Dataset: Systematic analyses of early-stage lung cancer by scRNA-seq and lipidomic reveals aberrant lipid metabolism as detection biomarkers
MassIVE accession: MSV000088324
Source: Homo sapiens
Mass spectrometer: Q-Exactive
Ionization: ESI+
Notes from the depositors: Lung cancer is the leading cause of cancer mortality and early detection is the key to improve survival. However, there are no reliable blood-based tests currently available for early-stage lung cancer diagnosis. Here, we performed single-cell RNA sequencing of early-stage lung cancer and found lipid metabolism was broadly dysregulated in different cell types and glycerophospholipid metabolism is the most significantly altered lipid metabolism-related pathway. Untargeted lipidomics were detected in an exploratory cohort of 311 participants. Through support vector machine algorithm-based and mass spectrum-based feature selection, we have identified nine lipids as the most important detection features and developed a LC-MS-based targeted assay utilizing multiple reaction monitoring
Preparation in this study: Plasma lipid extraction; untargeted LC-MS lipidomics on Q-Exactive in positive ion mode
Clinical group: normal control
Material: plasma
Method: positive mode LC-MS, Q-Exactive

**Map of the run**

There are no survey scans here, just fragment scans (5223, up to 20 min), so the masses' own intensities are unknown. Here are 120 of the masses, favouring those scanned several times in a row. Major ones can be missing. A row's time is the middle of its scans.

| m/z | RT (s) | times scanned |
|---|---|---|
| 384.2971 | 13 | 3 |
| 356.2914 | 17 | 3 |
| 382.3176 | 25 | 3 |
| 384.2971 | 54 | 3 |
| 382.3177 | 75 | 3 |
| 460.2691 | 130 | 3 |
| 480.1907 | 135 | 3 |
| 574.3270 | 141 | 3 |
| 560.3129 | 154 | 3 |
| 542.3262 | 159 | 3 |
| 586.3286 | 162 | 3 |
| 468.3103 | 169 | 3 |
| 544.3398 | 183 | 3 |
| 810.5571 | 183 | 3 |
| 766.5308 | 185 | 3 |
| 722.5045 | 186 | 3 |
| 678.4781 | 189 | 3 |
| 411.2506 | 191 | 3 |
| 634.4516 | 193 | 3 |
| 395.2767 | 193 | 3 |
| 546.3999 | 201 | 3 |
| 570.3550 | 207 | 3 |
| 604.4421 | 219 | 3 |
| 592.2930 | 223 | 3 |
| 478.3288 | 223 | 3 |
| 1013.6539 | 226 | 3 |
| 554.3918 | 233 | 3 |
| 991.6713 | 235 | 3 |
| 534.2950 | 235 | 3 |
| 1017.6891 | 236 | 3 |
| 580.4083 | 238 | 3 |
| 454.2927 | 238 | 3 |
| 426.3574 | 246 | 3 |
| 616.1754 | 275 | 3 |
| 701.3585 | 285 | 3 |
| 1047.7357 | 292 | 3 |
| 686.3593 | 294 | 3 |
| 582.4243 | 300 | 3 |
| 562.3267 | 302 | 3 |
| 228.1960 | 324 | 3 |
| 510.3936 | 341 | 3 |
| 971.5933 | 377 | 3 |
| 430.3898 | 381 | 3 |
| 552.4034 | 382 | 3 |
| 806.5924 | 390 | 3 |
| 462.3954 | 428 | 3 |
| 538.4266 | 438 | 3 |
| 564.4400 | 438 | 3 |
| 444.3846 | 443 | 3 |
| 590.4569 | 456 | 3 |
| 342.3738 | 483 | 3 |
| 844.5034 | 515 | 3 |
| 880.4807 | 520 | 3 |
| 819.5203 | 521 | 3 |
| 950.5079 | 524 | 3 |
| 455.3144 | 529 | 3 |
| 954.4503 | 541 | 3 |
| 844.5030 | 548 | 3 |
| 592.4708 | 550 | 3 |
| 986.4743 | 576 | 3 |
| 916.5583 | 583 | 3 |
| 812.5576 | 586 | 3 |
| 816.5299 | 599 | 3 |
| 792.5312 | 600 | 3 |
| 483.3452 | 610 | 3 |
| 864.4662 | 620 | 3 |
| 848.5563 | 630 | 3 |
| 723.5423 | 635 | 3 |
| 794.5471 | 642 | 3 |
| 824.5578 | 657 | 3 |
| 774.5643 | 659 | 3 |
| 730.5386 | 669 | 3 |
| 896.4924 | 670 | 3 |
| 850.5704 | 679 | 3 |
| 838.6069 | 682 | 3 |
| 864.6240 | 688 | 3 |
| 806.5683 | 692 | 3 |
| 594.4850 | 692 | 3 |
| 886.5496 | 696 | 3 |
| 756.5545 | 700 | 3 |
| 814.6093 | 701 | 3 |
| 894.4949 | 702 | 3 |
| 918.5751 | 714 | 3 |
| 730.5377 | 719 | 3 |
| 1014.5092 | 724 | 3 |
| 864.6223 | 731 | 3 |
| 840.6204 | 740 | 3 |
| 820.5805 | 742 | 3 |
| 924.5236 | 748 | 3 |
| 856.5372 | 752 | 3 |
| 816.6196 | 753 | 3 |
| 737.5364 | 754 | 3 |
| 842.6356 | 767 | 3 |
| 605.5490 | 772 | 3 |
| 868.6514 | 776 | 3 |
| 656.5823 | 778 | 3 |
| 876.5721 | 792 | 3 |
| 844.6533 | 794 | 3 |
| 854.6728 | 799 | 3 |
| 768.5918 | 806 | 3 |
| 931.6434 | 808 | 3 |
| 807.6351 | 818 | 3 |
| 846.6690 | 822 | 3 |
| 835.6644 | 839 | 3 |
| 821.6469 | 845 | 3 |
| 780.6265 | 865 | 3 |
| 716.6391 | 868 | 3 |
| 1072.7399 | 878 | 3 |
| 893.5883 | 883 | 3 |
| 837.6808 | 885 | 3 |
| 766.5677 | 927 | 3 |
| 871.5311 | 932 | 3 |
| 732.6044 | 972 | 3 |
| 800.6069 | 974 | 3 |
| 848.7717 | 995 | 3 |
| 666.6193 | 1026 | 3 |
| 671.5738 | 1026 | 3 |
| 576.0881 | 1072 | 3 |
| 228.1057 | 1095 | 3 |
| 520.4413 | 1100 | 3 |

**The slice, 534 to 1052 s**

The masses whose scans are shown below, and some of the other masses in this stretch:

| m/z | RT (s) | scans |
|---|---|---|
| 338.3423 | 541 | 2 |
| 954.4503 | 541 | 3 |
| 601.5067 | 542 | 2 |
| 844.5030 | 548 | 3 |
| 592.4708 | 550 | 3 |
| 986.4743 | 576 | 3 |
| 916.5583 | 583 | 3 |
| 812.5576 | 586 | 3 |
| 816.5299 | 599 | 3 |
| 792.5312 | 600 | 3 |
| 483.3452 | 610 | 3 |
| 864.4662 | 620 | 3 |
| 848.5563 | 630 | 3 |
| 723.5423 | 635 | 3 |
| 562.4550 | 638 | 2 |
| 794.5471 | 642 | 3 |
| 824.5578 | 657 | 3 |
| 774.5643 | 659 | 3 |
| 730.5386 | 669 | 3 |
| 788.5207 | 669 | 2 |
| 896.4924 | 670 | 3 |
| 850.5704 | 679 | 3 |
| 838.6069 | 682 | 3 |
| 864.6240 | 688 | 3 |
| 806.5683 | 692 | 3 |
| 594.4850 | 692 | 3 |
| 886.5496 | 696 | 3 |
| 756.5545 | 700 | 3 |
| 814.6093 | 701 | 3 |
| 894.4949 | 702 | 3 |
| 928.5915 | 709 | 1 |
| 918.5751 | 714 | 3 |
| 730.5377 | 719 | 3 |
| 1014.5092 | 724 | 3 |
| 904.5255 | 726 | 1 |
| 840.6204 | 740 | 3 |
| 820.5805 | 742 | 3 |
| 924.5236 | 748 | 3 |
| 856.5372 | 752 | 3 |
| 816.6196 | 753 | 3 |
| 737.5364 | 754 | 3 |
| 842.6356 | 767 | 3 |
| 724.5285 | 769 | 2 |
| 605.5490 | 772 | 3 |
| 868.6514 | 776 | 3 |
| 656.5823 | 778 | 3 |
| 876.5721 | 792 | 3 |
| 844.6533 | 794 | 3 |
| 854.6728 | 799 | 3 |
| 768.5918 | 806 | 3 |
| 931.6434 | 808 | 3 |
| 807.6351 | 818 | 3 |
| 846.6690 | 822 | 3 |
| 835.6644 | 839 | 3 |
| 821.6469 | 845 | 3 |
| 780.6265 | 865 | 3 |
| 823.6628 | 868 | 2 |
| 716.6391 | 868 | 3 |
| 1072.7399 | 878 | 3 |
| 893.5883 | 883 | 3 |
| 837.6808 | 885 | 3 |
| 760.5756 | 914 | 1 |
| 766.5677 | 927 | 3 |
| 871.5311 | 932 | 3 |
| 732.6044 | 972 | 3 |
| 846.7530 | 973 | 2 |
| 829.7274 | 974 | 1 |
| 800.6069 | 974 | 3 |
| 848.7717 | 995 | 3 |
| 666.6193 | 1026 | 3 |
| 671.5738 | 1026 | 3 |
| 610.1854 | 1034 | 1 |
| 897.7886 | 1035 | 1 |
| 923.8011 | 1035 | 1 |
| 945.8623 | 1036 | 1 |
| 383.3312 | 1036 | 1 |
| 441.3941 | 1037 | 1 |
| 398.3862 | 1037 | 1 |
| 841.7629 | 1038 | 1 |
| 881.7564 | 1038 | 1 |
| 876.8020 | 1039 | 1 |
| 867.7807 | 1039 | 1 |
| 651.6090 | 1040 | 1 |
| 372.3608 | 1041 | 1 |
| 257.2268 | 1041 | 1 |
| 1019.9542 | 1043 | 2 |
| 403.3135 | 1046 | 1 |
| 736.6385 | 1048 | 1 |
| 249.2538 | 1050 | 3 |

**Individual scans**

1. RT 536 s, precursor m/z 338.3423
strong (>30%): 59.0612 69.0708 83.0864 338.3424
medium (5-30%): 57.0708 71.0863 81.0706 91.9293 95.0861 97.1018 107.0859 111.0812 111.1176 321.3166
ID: Ion C22H44NO+, likely [M+H]+ of C22H43NO; structure open. (p = 0.78).
Fragment ions:
  338.3424: precursor
  321.3166: C22H41O+ loss of NH3
  111.1176: C8H15+
  111.0812: C7H11O+
  107.0859: C8H11+
  97.1018: C7H13+
  95.0861: C7H11+
  83.0864: C6H11+
  81.0706: C6H9+
  71.0863: C5H11+
  69.0708: C5H9+
  57.0708: C4H9+

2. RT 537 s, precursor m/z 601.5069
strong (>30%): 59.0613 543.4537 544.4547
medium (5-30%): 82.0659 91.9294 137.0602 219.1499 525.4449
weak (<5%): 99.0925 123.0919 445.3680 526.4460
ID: Small ions: 82.0659 C5H8N+, 59.0613 C2H7N2+. Formula: undetermined. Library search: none.

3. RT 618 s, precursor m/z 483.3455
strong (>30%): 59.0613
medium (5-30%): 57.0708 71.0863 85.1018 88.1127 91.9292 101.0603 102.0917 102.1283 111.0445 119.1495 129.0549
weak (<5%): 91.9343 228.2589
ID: Composition C29H48NaO4+; not identified further. Another ion of the same compound would help confirm this. Much of the strong signal is not assigned to this ion.

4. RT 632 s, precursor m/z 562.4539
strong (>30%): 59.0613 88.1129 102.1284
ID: Small ions: 102.1284 C6H16N+, 88.1129 C5H14N+, 59.0613 C2H7N2+. Formula: undetermined. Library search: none.

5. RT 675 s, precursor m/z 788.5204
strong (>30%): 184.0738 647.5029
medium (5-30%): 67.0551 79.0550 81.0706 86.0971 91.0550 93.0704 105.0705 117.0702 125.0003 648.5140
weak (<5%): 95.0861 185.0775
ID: Composition C45H75NO8P+; not identified further. (p = 0.91). Likely class: Glycerophospholipids. This scan alone may not settle the call.
Fragment ions:
  648.5140: C39H71NO4P+
  125.0003: C2H6O4P+
  117.0702: C9H9+
  105.0705: C8H9+
  95.0861: C7H11+
  93.0704: C7H9+
  91.0550: C7H7+
  86.0971: C5H12N+
  81.0706: C6H9+
  79.0550: C6H7+
  67.0551: C5H7+

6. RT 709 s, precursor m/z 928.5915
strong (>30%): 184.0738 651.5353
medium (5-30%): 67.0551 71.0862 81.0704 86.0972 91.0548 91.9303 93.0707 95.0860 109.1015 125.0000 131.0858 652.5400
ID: Precursor ion composition C49H87NO13P+; no structure assigned.
Fragment ions:
  131.0858: C10H11+
  125.0000: C2H6O4P+
  109.1015: C8H13+
  95.0860: C7H11+
  93.0707: C7H9+
  91.0548: C7H7+
  86.0972: C5H12N+
  81.0704: C6H9+
  71.0862: C5H11+
  67.0551: C5H7+

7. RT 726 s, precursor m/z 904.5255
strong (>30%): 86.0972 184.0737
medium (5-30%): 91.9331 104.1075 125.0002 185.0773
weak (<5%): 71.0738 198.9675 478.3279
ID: Small ions: 104.1075 C5H14NO+, 86.0972 C5H12N+. Formula: undetermined. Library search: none.

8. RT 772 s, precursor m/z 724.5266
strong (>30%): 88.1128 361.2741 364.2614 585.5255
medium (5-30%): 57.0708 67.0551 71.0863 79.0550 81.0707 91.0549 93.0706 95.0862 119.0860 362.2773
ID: Ion C41H75NO7P+, likely [M+H]+ of C41H74NO7P; structure open. (p = 0.98).
Fragment ions:
  585.5255: C39H69O3+
  364.2614: C18H39NO4P+
  361.2741: C23H37O3+
  119.0860: C9H11+
  95.0862: C7H11+
  93.0706: C7H9+
  91.0549: C7H7+
  88.1128: C5H14N+
  81.0707: C6H9+
  79.0550: C6H7+
  71.0863: C5H11+
  67.0551: C5H7+
  57.0708: C4H9+

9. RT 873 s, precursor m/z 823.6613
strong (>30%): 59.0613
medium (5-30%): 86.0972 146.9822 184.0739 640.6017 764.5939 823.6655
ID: Ion C46H93N2NaO6P+, likely [M+Na]+ of C46H93N2O6P; structure open. (p = 0.93). Likely class: Sphingolipids.
Fragment ions:
  823.6655: precursor
  764.5939: C43H84NNaO6P+ loss of C3H9N
  86.0972: C5H12N+
  59.0613: C2H7N2+

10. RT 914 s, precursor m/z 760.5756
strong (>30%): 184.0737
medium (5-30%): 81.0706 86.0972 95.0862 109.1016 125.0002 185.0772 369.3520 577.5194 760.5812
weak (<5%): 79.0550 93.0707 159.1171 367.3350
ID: Small ions: 109.1016 C8H13+, 95.0862 C7H11+, 86.0972 C5H12N+, 81.0706 C6H9+. Formula: undetermined. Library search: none.

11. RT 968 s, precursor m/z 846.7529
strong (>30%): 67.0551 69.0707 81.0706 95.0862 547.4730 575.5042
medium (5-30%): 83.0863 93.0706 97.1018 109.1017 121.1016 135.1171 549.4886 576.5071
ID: [M+NH4]+ of TG 50:3, C53H96O6 (rule-based lipid annotation).
Fragment ions:
  575.5042: C37H67O4+
  549.4886: C35H65O4+
  547.4730: C35H63O4+
  135.1171: C10H15+
  121.1016: C9H13+
  109.1017: C8H13+
  97.1018: C7H13+
  95.0862: C7H11+
  93.0706: C7H9+
  83.0863: C6H11+
  81.0706: C6H9+
  69.0707: C5H9+
  67.0551: C5H7+

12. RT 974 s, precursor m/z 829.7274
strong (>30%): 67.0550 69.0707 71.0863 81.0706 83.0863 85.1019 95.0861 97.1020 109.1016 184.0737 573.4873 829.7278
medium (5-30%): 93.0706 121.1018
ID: Comes out with scan 11, and together they fit one molecule, C53H96O6, as [M+NH4]+ there and [M+H]+ here. So this ion is probably C53H97O6+.
Fragment ions:
  829.7278: precursor
  573.4873: C37H65O4+
  121.1018: C9H13+
  109.1016: C8H13+
  97.1020: C7H13+
  95.0861: C7H11+
  93.0706: C7H9+
  85.1019: C6H13+
  83.0863: C6H11+
  81.0706: C6H9+
  71.0863: C5H11+
  69.0707: C5H9+
  67.0550: C5H7+

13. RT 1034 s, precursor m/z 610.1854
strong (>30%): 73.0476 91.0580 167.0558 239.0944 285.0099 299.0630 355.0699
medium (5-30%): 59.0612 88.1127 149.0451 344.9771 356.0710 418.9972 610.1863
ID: Reads as siloxane background ion. (p = 0.95)

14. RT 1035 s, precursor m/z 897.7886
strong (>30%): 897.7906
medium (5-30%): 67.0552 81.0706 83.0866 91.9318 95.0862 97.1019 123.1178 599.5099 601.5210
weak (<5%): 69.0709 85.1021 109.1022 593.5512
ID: Tentative composition C56H106NaO6+. (p = 0.57).
Fragment ions:
  897.7906: precursor
  123.1178: C9H15+
  109.1022: C8H13+
  97.1019: C7H13+
  95.0862: C7H11+
  85.1021: C6H13+
  83.0866: C6H11+
  81.0706: C6H9+
  69.0709: C5H9+
  67.0552: C5H7+

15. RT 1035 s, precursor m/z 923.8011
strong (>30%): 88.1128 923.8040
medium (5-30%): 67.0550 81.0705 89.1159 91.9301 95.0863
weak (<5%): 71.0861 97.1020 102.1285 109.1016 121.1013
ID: Tentative composition C58H108NaO6+. This scan alone may not settle the call. Much of the strong signal is not assigned to this ion.

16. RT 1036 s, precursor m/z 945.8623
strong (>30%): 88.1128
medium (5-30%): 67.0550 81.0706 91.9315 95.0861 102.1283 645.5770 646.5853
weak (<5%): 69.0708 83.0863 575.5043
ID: Composition C60H114NO6+; not identified further. The selected precursor is its M+1 isotope peak. (p = 0.91)

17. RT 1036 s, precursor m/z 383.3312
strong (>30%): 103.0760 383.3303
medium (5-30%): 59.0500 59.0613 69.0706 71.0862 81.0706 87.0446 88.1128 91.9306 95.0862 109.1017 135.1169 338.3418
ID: Composition C27H43O+; not identified further. This scan alone may not settle the call.

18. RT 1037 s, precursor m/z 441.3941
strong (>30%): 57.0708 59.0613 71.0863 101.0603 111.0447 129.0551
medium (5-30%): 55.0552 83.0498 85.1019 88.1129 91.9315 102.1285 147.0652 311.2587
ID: Ion C27H53O4+, likely [M+H]+ of C27H52O4; structure open. (p = 0.90).
Ranked candidates for C27H52O4 [M+H]+:
  14% CCCCCCCCCCCCCOC(=O)CCCCC(=O)OCCCCCCCC (in silico)
  86% not listed
Fragment ions:
  311.2587: C19H35O3+
  147.0652: C6H11O4+
  129.0551: C6H9O3+
  111.0447: C6H7O2+
  101.0603: C5H9O2+
  85.1019: C6H13+
  83.0498: C5H7O+
  71.0863: C5H11+
  57.0708: C4H9+
  55.0552: C4H7+

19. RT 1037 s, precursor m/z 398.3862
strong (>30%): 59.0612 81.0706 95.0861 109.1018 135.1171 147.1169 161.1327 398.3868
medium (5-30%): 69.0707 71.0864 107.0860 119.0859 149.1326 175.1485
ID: Small ions: 119.0859 C9H11+, 109.1018 C8H13+, 107.0860 C8H11+, 95.0861 C7H11+, 81.0706 C6H9+, 71.0864 C5H11+, 69.0707 C5H9+, 59.0612 C2H7N2+. Formula: undetermined. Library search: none.

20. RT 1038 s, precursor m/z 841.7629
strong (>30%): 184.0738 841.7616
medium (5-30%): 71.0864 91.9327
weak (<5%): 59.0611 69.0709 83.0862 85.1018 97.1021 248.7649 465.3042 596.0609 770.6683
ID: Small ions: 97.1021 C7H13+, 85.1018 C6H13+, 83.0862 C6H11+, 71.0864 C5H11+, 69.0709 C5H9+, 59.0611 C2H7N2+. Formula: undetermined. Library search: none.

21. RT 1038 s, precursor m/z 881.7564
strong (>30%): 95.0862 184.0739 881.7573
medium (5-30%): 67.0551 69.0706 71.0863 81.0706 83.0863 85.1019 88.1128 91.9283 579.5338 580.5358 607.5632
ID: Small ions: 95.0862 C7H11+, 88.1128 C5H14N+, 85.1019 C6H13+, 83.0863 C6H11+, 81.0706 C6H9+, 71.0863 C5H11+, 69.0706 C5H9+, 67.0551 C5H7+. Formula: undetermined. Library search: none.

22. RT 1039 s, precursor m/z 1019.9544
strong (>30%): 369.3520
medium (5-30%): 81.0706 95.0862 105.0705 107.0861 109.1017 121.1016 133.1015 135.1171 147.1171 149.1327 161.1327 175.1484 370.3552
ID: [M+H]+ of C72H122O2; a weak lead is CC(C)CCCC(C)C1CCC2C3CC=C4CC(CCCCCCCCC=CCCCCCCCC(=O)OC5CCC6(C)C(=CCC7C6CCC6(C)C(C(C)CCCC(C)C)CCC76)C5)CCC4(C)C3CCC12C or something close to it. This scan alone may not settle the call. (p = 0.58).
Fragment ions:
  369.3520: C27H45+
  175.1484: C13H19+
  161.1327: C12H17+
  149.1327: C11H17+
  147.1171: C11H15+
  135.1171: C10H15+
  133.1015: C10H13+
  121.1016: C9H13+
  109.1017: C8H13+
  107.0861: C8H11+
  105.0705: C8H9+
  95.0862: C7H11+
  81.0706: C6H9+

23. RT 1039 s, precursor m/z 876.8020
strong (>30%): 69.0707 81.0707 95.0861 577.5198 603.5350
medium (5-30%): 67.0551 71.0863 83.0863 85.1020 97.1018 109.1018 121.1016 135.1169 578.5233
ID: [M+NH4]+ of TG 52:2, C55H102O6 (rule-based lipid annotation).
Fragment ions:
  603.5350: C39H71O4+
  577.5198: C37H69O4+
  135.1169: C10H15+
  121.1016: C9H13+
  109.1018: C8H13+
  97.1018: C7H13+
  95.0861: C7H11+
  85.1020: C6H13+
  83.0863: C6H11+
  81.0707: C6H9+
  71.0863: C5H11+
  69.0707: C5H9+
  67.0551: C5H7+

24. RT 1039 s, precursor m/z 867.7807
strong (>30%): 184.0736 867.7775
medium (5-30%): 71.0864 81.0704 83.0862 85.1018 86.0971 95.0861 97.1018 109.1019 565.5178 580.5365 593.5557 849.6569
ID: Small ions: 109.1019 C8H13+, 97.1018 C7H13+, 95.0861 C7H11+, 86.0971 C5H12N+, 85.1018 C6H13+, 83.0862 C6H11+, 81.0704 C6H9+, 71.0864 C5H11+. Formula: undetermined. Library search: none.

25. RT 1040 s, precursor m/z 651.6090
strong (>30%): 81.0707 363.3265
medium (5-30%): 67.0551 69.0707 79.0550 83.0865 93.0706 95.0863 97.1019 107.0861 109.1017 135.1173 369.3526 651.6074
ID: A weak lead: CE 18:1, C45H78O2, [M+H]+. (p = 0.59).
Fragment ions:
  651.6074: precursor
  369.3526: C27H45+
  363.3265: C24H43O2+
  135.1173: C10H15+
  109.1017: C8H13+
  107.0861: C8H11+
  97.1019: C7H13+
  95.0863: C7H11+
  93.0706: C7H9+
  83.0865: C6H11+
  81.0707: C6H9+
  79.0550: C6H7+
  69.0707: C5H9+
  67.0551: C5H7+

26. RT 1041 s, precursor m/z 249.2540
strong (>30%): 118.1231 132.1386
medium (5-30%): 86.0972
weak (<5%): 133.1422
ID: Small ions: 132.1386 C7H18NO+, 118.1231 C6H16NO+. Formula: undetermined. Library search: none.

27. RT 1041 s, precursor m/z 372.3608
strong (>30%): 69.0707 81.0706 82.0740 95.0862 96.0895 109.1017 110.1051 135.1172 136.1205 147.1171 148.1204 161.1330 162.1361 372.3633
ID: Small ions: 109.1017 C8H13+, 95.0862 C7H11+, 81.0706 C6H9+, 69.0707 C5H9+. Formula: undetermined. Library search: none.

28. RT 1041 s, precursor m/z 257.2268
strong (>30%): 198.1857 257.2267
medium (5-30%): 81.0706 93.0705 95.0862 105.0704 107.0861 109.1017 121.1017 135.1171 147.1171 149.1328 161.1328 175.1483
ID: Composition C19H29+; not identified further. (p = 0.97).
Ranked candidates:
  21% CC12C=CCC1C1CC=C3CCCCC3(C)C1CC2 as [M+H]+
  7% Androstenol, CC12C=CCC1C1CCC3CC(O)CCC3(C)C1CC2 as [M+H-H2O]+
  6% Androstane-3,17-diol, CC12CCC3C(CCC4CC(O)CCC43C)C1CCC2O as [M+H-2H2O]+
  4% CC12CCCC=C1CCC1C2CCC2(C)C(O)CCC12 as [M+H-H2O]+
  62% not listed
Fragment ions:
  257.2267: precursor
  175.1483: C13H19+ loss of C6H10
  161.1328: C12H17+ loss of C7H12
  149.1328: C11H17+
  147.1171: C11H15+
  135.1171: C10H15+
  121.1017: C9H13+
  109.1017: C8H13+
  107.0861: C8H11+
  105.0704: C8H9+
  95.0862: C7H11+
  93.0705: C7H9+
  81.0706: C6H9+

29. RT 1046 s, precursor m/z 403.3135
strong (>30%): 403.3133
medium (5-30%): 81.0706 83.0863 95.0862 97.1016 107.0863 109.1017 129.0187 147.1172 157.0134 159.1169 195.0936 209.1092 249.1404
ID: Small ions: 109.1017 C8H13+, 107.0863 C8H11+, 97.1016 C7H13+, 95.0862 C7H11+, 83.0863 C6H11+, 81.0706 C6H9+. Formula: undetermined. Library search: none.

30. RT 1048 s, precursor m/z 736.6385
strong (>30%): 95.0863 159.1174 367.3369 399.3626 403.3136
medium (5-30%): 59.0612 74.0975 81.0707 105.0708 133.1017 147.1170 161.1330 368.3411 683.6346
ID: Small ions: 159.1174 C12H15+, 133.1017 C10H13+, 105.0708 C8H9+, 95.0863 C7H11+, 81.0707 C6H9+, 74.0975 C4H12N+, 59.0612 C2H7N2+. Formula: undetermined. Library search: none.

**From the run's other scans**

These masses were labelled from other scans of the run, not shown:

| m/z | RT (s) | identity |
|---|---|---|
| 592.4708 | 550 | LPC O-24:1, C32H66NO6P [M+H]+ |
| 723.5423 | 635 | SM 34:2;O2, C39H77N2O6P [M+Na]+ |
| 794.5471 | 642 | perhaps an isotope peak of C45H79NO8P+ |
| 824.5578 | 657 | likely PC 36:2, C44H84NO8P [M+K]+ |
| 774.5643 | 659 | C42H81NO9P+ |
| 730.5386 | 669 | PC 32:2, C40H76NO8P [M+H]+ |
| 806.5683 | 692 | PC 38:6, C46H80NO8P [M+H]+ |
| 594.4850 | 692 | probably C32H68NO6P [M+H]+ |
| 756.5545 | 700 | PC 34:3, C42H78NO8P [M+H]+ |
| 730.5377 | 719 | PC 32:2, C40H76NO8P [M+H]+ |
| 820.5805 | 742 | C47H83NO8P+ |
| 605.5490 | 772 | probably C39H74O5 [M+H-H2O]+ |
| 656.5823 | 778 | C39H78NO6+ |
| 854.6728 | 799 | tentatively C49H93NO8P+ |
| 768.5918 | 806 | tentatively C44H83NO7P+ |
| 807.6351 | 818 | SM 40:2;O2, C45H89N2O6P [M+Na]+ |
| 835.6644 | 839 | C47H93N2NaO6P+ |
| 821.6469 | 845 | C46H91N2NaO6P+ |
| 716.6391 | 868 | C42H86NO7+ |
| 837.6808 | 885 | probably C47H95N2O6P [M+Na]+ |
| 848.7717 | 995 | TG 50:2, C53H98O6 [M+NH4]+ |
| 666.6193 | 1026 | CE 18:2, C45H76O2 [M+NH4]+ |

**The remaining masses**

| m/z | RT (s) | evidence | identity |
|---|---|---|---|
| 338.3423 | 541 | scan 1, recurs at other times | probably C22H43NO [M+H]+ (perhaps background, or a peak's tail) |
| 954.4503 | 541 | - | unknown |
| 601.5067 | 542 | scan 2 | unknown |
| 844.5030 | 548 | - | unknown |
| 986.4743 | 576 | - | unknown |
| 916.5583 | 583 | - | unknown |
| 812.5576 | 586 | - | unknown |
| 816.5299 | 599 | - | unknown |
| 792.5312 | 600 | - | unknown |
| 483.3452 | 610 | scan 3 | probably C29H48NaO4+ (the spectrum may be mixed) |
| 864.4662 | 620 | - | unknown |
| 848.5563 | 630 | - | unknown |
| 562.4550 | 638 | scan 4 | unknown |
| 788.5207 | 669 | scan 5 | probably C45H75NO8P+ |
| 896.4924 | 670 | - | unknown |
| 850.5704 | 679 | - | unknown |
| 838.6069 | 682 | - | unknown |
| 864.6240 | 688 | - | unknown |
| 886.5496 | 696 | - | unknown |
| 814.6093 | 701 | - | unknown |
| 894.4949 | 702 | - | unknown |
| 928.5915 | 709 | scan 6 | C49H87NO13P+ |
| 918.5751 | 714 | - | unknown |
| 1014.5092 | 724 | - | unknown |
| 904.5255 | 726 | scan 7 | unknown |
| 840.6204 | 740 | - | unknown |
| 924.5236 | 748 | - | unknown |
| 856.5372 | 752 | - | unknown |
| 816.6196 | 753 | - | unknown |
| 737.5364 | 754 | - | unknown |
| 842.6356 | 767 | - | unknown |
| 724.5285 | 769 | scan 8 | probably C41H74NO7P [M+H]+ |
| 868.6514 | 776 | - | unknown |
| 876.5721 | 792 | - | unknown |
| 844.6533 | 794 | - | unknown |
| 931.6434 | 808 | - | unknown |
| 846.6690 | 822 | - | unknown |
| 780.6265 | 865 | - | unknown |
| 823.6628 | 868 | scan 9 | probably C46H93N2O6P [M+Na]+ |
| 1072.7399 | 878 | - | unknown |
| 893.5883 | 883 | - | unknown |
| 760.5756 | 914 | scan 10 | unknown |
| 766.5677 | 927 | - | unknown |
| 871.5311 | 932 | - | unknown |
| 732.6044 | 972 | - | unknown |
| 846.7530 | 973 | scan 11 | TG 50:3, C53H96O6 [M+NH4]+ |
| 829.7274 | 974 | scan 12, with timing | probably [M+H]+ of the molecule that gives 846.7530 (TG 50:3) |
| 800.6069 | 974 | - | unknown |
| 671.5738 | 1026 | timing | probably [M+Na]+ of the molecule that gives 666.6193 (CE 18:2) |
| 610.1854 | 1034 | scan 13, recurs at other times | probably a siloxane background ion (perhaps background, or a peak's tail) |
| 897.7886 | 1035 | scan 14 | tentatively C56H106NaO6+ |
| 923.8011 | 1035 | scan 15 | tentatively C58H108NaO6+ (the spectrum may be mixed) |
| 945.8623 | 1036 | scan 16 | perhaps an isotope peak of C60H114NO6+ |
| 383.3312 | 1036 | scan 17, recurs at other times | probably C27H43O+ (perhaps background, or a peak's tail) |
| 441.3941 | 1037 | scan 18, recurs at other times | probably C27H52O4 [M+H]+ (perhaps background, or a peak's tail) |
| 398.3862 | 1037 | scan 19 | unknown |
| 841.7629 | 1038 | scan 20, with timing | probably [M+H-H2O]+ of the molecule that gives 876.8020 (TG 52:2) |
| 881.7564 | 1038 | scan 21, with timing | probably [M+Na]+ of the molecule that gives 876.8020 (TG 52:2) |
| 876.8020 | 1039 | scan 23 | TG 52:2, C55H102O6 [M+NH4]+ |
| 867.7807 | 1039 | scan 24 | unknown |
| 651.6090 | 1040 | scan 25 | tentatively CE 18:1, C45H78O2 [M+H]+ |
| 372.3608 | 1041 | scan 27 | unknown |
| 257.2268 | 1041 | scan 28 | C19H29+ |
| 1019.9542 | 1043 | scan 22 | tentatively CC(C)CCCC(C)C1CCC2C3CC=C4CC(CCCCCCCCC=CCCCCCCCC(=O)OC5CCC6(C)C(=CCC7C6CCC6(C)C(C(C)CCCC(C)C)CCC76)C5)CCC4(C)C3CCC12C or an isomer, C72H122O2 [M+H]+ |
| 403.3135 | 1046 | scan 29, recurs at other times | unknown (perhaps background, or a peak's tail) |
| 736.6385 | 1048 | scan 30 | unknown |
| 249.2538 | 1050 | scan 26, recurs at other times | unknown (perhaps background, or a peak's tail) |

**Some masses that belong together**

- At 973 s, 2 masses probably come from one molecule, TG 50:3 (C53H96O6): 846.7530 [M+NH4]+ and 829.7274 [M+H]+.
- At 1026 s, 2 masses probably come from one molecule, CE 18:2 (C45H76O2): 666.6193 [M+NH4]+ and 671.5738 [M+Na]+.
- At 1039 s, 3 masses probably come from one molecule, TG 52:2 (C55H102O6): 876.8020 [M+NH4]+, 881.7564 [M+Na]+ and 841.7629 [M+H-H2O]+.